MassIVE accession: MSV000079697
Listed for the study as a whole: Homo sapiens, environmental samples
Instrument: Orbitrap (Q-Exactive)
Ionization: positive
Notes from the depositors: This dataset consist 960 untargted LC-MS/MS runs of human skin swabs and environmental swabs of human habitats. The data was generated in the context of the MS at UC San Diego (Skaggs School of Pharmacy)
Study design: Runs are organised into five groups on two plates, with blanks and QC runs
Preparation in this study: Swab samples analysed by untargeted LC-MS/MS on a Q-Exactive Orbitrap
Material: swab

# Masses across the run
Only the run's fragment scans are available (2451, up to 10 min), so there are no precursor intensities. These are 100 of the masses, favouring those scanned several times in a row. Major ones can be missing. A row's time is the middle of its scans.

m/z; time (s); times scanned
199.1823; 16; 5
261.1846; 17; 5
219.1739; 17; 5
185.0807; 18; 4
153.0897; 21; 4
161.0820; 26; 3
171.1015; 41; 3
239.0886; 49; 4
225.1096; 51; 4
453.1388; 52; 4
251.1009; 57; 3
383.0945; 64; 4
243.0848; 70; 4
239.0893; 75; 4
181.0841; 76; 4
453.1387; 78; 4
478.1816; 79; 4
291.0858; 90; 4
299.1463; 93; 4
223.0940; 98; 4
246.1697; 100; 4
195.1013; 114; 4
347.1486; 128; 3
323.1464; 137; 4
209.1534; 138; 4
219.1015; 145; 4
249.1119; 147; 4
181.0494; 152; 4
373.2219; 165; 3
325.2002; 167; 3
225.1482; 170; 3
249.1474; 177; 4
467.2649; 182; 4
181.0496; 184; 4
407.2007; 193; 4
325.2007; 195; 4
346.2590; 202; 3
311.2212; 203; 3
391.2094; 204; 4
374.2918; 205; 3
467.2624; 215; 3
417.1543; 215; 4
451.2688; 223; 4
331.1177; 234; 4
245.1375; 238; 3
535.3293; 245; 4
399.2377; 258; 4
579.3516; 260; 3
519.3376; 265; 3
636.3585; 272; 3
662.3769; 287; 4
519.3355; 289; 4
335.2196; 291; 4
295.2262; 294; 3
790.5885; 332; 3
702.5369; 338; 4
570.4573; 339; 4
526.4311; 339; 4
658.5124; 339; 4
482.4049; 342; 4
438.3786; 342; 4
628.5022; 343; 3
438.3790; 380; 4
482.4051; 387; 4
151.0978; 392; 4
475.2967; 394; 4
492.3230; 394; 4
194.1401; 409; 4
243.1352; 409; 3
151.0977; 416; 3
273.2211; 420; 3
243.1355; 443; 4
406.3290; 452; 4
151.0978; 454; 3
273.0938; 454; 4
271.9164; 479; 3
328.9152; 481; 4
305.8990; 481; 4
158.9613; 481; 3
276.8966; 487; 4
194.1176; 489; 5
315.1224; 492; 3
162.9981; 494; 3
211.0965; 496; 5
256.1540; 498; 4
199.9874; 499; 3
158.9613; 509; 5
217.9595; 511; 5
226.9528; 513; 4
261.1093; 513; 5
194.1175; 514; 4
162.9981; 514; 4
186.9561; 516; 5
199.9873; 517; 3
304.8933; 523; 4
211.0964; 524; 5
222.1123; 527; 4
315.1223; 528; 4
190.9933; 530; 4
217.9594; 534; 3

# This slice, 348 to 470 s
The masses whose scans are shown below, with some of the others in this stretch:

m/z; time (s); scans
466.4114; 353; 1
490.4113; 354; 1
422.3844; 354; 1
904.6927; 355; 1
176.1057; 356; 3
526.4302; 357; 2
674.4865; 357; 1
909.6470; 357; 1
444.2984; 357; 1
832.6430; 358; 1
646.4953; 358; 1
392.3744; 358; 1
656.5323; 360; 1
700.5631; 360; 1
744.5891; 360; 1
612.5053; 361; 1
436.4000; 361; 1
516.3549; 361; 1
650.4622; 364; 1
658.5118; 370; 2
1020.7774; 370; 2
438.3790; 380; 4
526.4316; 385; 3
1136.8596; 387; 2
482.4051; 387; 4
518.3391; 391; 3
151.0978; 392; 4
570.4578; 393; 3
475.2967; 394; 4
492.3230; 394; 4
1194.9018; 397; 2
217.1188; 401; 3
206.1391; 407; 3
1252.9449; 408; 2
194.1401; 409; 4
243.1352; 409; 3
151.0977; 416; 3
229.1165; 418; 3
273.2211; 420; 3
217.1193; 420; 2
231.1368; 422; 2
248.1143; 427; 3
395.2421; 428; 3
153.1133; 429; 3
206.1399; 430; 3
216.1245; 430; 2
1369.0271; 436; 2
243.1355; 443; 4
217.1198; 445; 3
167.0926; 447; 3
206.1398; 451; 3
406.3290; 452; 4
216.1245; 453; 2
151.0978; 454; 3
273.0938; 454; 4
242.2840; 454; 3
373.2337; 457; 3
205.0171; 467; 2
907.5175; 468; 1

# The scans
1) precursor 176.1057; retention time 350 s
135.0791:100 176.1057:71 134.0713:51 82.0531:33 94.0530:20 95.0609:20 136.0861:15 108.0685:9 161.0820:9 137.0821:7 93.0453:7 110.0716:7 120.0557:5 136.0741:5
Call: Best ion formula, uncertain: C11H14NO+. This spectrum alone may not be enough to confirm it.

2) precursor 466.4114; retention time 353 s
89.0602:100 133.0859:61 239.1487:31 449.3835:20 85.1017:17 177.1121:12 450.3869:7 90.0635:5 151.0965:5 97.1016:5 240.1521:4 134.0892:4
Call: Tentatively CCCCCCCCCCCCCCCOCCOCCOCCOCCOCCO or a related isomer (C25H52O6, [M+NH4]+). Confidence 0.54.
Peaks: m/z 449.3835 C25H53O6+ (loss of NH3) | m/z 239.1487 C10H23O6+ | m/z 151.0965 C6H15O4+ | m/z 97.1016 C7H13+ | m/z 85.1017 C6H13+

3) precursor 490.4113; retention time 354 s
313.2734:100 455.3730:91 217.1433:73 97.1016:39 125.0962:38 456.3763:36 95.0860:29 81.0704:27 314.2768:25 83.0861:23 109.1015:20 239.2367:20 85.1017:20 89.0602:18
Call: Best ion formula, uncertain: C27H56NO6+.
Peaks: m/z 455.3730 C27H51O5+ (loss of H2O + NH3) | m/z 313.2734 C19H37O3+ | m/z 239.2367 C16H31O+ | m/z 217.1433 C11H21O4+ | m/z 109.1015 C8H13+ | m/z 97.1016 C7H13+ | m/z 95.0860 C7H11+ | m/z 85.1017 C6H13+ | m/z 83.0861 C6H11+ | m/z 81.0704 C6H9+

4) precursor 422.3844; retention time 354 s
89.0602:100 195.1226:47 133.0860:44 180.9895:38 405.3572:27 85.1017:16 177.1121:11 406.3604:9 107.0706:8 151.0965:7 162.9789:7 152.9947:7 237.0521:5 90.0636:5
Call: Tentatively 2-[2-[2-(2-pentadecoxyethoxy)ethoxy]ethoxy]ethanol, CCCCCCCCCCCCCCCOCCOCCOCCOCCO or a related isomer (C23H48O5, [M+NH4]+). Confidence 0.52. Class: Organooxygen compounds.
Peaks: m/z 405.3572 C23H49O5+ (loss of NH3) | m/z 195.1226 C8H19O5+ | m/z 151.0965 C6H15O4+ | m/z 107.0706 C4H11O3+ | m/z 85.1017 C6H13+

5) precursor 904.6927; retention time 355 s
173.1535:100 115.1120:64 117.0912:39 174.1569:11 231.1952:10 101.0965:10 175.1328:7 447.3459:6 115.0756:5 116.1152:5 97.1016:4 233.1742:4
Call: Best ion formula, uncertain: C46H98NO15+. Confidence 0.66.
Ranked candidates for C46H94O15 [M+NH4]+: CCCCOCC(C)OCC(C)OCC(C)OCC(C)OCC(C)OCC(C)OCC(C)OCC(C)OCC(C)OCC(C)OCC(C)OCC(C)OCC(C)OCC(C)O 0.43 | CCCCOC(C)COC(C)COC(C)COC(C)COC(C)COC(C)COC(C)COC(C)COC(C)COC(C)COC(C)COC(C)COC(C)COC(C)CO 0.09 | something else 0.48
Peaks: m/z 447.3459 C28H47O4+ | m/z 233.1742 C12H25O4+ | m/z 231.1952 C13H27O3+ | m/z 175.1328 C9H19O3+ | m/z 173.1535 C10H21O2+ | m/z 117.0912 C6H13O2+ | m/z 115.1120 C7H15O+ | m/z 115.0756 C6H11O2+ | m/z 101.0965 C6H13O+ | m/z 97.1016 C7H13+

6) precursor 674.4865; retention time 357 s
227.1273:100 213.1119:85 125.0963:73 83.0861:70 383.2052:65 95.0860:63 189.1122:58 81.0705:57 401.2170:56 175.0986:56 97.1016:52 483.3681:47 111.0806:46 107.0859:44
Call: Best ion formula, uncertain: C36H68NO10+. This scan alone may not settle the call. Confidence 0.81.
Peaks: m/z 483.3681 C28H51O6+ | m/z 401.2170 C20H33O8+ | m/z 227.1273 C12H19O4+ | m/z 213.1119 C11H17O4+ | m/z 189.1122 C9H17O4+ | m/z 175.0986 C11H13NO+• | m/z 111.0806 C7H11O+ | m/z 107.0859 C8H11+ | m/z 97.1016 C7H13+ | m/z 95.0860 C7H11+ | m/z 83.0861 C6H11+ | m/z 81.0705 C6H9+

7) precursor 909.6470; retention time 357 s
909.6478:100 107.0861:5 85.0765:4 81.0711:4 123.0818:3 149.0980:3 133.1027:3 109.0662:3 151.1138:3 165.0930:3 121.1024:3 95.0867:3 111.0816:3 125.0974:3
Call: Best ion formula, uncertain: C46H94NaO15+. This ion alone may not settle the call.

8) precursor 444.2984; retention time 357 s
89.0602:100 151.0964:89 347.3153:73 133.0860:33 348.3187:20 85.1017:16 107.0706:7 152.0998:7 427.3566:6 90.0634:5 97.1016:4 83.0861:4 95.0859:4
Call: Likely 2-[2-(2-tetradecoxyethoxy)ethoxy]ethyl hydrogen sulfate, CCCCCCCCCCCCCCOCCOCCOCCOS(=O)(=O)O or a close isomer (C20H42O7S, [M+NH4]+). Confidence 0.72. Class: Organic sulfuric acids and derivatives.
Peaks: m/z 347.3153 C20H43O4+ (loss of H3NO3S) | m/z 151.0964 C6H15O4+ | m/z 107.0706 C4H11O3+ | m/z 97.1016 C7H13+ | m/z 95.0859 C7H11+ | m/z 89.0602 C4H9O2+ | m/z 85.1017 C6H13+ | m/z 83.0861 C6H11+

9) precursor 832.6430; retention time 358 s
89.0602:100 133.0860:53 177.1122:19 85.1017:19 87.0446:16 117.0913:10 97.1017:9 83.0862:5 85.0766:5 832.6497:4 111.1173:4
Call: Small ions: 117.0913 C6H13O2+, 97.1017 C7H13+, 89.0602 C4H9O2+, 87.0446 C4H7O2+, 85.1017 C6H13+, 83.0862 C6H11+.

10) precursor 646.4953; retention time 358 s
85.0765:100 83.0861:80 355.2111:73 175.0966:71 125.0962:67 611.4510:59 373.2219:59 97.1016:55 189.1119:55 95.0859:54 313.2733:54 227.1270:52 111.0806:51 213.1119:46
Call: Small ions: 111.0806 C7H11O+, 97.1016 C7H13+, 95.0859 C7H11+, 85.0765 C4H9N2+, 83.0861 C6H11+.

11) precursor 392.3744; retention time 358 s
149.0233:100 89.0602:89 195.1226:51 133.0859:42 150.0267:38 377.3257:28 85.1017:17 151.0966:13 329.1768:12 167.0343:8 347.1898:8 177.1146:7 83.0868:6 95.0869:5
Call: Best ion formula, uncertain: C22H50NO4+.

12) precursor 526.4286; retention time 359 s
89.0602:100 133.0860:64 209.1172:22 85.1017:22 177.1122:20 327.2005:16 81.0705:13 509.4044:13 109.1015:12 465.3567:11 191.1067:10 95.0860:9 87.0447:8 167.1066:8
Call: C27H60NO8+; most likely C27H56O8 as [M+NH4]+. No structure assigned. Confidence 0.79. Class: Organooxygen compounds.
Ranked candidates for C27H56O8 [M+NH4]+: CCCCCCCCCCCCCOCCOCCOCCOCCOCCOCCOCCO 0.17 | CC(C)CCCCCCCCCCOCCOCCOCCOCCOCCOCCOCCO 0.05 | something else 0.78
Peaks: m/z 509.4044 C27H57O8+ (loss of NH3) | m/z 327.2005 C14H31O8+ | m/z 209.1172 C12H17O3+ | m/z 191.1067 C12H15O2+ | m/z 167.1066 C10H15O2+ | m/z 109.1015 C8H13+ | m/z 95.0860 C7H11+ | m/z 87.0447 C4H7O2+ | m/z 85.1017 C6H13+ | m/z 81.0705 C6H9+

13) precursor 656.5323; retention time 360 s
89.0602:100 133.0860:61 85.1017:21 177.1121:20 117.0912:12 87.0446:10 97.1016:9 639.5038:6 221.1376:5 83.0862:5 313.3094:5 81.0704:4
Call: Tentatively CCCCCCCCCCCCCCCCOCCOCCOCCOCCOCCOCCOCCOCCOCCO or a related isomer (C34H70O10, [M+NH4]+). Confidence 0.65. Class: Organooxygen compounds.
Peaks: m/z 639.5038 C34H71O10+ (loss of NH3) | m/z 313.3094 C20H41O2+ | m/z 117.0912 C6H13O2+ | m/z 97.1016 C7H13+ | m/z 87.0446 C4H7O2+ | m/z 85.1017 C6H13+ | m/z 83.0862 C6H11+ | m/z 81.0704 C6H9+

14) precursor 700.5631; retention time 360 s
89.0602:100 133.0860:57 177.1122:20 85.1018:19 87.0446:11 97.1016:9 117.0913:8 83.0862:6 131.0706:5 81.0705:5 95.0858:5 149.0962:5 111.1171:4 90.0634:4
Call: Small ions: 131.0706 C6H11O3+, 117.0913 C6H13O2+, 97.1016 C7H13+, 89.0602 C4H9O2+, 87.0446 C4H7O2+, 85.1018 C6H13+, 83.0862 C6H11+, 81.0705 C6H9+.

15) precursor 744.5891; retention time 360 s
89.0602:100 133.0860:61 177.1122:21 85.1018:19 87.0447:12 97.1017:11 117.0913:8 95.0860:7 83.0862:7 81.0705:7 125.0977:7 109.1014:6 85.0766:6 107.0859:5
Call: Small ions: 117.0913 C6H13O2+, 109.1014 C8H13+, 107.0859 C8H11+, 97.1017 C7H13+, 95.0860 C7H11+, 89.0602 C4H9O2+, 87.0447 C4H7O2+, 85.1018 C6H13+, 85.0766 C4H9N2+, 83.0862 C6H11+, 81.0705 C6H9+.

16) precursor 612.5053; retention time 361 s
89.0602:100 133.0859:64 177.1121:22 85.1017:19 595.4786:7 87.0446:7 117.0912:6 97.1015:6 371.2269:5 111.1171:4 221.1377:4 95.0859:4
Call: Tentatively CCCCCCCCCCCCCCCCOCCOCCOCCOCCOCCOCCOCCOCCO or a related isomer (C32H66O9, [M+NH4]+). Confidence 0.53. Class: Organooxygen compounds.
Peaks: m/z 595.4786 C32H67O9+ (loss of NH3) | m/z 371.2269 C16H35O9+ | m/z 117.0912 C6H13O2+ | m/z 111.1171 C8H15+ | m/z 97.1015 C7H13+ | m/z 95.0859 C7H11+ | m/z 87.0446 C4H7O2+ | m/z 85.1017 C6H13+

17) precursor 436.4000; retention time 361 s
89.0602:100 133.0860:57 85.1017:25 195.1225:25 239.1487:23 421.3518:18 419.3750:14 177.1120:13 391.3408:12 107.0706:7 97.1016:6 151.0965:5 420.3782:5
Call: Tentatively 2-[2-[2-(2-hexadecoxyethoxy)ethoxy]ethoxy]ethanol, CCCCCCCCCCCCCCCCOCCOCCOCCOCCO or a related isomer (C24H50O5, [M+NH4]+). Confidence 0.50.
Peaks: m/z 419.3750 C24H51O5+ (loss of NH3) | m/z 391.3408 C22H47O5+ (loss of C2H7N) | m/z 195.1225 C8H19O5+ | m/z 151.0965 C6H15O4+ | m/z 107.0706 C4H11O3+ | m/z 97.1016 C7H13+ | m/z 85.1017 C6H13+

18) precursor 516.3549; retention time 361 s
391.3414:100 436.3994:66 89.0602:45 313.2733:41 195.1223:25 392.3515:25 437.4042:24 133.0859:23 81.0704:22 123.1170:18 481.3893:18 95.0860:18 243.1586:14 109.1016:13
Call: Best ion formula, uncertain: C24H54NO8S+. This spectrum alone may not be enough to confirm it. Confidence 0.56.
Peaks: m/z 391.3414 C22H47O5+ | m/z 243.1586 C13H23O4+ | m/z 195.1223 C8H19O5+ | m/z 123.1170 C9H15+ | m/z 109.1016 C8H13+ | m/z 95.0860 C7H11+ | m/z 89.0602 C4H9O2+ | m/z 81.0704 C6H9+

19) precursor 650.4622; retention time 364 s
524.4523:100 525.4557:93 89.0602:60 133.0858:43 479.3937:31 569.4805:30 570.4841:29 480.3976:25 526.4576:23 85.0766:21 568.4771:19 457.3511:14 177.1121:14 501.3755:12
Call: Small ions: 89.0602 C4H9O2+, 85.0766 C4H9N2+.

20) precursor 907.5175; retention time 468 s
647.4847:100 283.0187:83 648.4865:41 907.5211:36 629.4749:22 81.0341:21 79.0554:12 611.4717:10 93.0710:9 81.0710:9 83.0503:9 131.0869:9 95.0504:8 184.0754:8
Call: Small ions: 81.0341 C5H5O+.

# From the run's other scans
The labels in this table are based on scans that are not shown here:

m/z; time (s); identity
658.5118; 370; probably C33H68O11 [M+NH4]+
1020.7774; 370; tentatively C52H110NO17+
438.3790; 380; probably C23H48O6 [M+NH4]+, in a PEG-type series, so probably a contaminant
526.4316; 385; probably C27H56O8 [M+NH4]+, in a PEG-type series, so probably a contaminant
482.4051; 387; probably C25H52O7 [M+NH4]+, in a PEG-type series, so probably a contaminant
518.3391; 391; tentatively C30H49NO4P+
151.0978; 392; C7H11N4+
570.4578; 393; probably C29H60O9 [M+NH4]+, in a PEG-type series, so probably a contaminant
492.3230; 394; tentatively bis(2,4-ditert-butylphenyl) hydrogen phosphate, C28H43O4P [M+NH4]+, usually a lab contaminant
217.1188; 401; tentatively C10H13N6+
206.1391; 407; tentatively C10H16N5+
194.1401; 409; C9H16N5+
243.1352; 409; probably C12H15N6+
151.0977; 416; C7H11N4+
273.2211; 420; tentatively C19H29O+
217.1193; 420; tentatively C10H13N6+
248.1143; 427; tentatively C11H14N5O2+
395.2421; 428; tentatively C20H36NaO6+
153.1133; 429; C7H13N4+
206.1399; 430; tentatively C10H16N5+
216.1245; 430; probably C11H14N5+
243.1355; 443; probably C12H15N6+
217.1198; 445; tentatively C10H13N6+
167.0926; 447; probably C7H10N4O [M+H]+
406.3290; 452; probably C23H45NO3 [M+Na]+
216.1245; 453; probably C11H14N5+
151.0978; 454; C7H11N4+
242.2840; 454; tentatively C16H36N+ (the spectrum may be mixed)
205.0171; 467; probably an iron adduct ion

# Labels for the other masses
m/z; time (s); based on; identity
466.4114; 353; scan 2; tentatively CCCCCCCCCCCCCCCOCCOCCOCCOCCOCCO or an isomer, C25H52O6 [M+NH4]+, usually a lab contaminant
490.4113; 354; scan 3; tentatively C27H56NO6+
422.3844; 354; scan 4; tentatively 2-[2-[2-(2-pentadecoxyethoxy)ethoxy]ethoxy]ethanol or an isomer, C23H48O5 [M+NH4]+, usually a lab contaminant
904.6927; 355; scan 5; tentatively C46H98NO15+
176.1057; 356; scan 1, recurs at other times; tentatively C11H14NO+ (perhaps background, or a peak's tail)
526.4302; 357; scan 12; probably C27H56O8 [M+NH4]+, in a PEG-type series, so probably a contaminant
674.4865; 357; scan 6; tentatively C36H68NO10+
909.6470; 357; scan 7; tentatively C46H94NaO15+
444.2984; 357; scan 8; likely 2-[2-(2-tetradecoxyethoxy)ethoxy]ethyl hydrogen sulfate or an isomer, C20H42O7S [M+NH4]+, usually a lab contaminant
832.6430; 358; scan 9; unknown
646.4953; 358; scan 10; unknown
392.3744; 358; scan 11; tentatively C22H50NO4+
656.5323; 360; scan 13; tentatively CCCCCCCCCCCCCCCCOCCOCCOCCOCCOCCOCCOCCOCCOCCO or an isomer, C34H70O10 [M+NH4]+, usually a lab contaminant
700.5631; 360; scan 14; unknown
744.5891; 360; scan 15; unknown
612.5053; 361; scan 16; tentatively CCCCCCCCCCCCCCCCOCCOCCOCCOCCOCCOCCOCCOCCO or an isomer, C32H66O9 [M+NH4]+, usually a lab contaminant
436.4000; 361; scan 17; tentatively 2-[2-[2-(2-hexadecoxyethoxy)ethoxy]ethoxy]ethanol or an isomer, C24H50O5 [M+NH4]+, usually a lab contaminant
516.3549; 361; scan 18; tentatively C24H54NO8S+
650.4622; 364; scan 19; unknown
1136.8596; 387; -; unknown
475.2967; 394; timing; probably [M+H]+ of the molecule that gives 492.3230 (C28H43O4P), usually a lab contaminant
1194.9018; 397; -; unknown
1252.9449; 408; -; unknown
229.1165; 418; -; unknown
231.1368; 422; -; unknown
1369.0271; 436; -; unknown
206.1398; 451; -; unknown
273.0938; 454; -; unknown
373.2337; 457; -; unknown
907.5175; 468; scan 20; unknown

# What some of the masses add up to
- At 394 s, 2 masses probably come from one molecule, tentatively bis(2,4-ditert-butylphenyl) hydrogen phosphate (C28H43O4P), usually a lab contaminant: 492.3230 [M+NH4]+ and 475.2967 [M+H]+.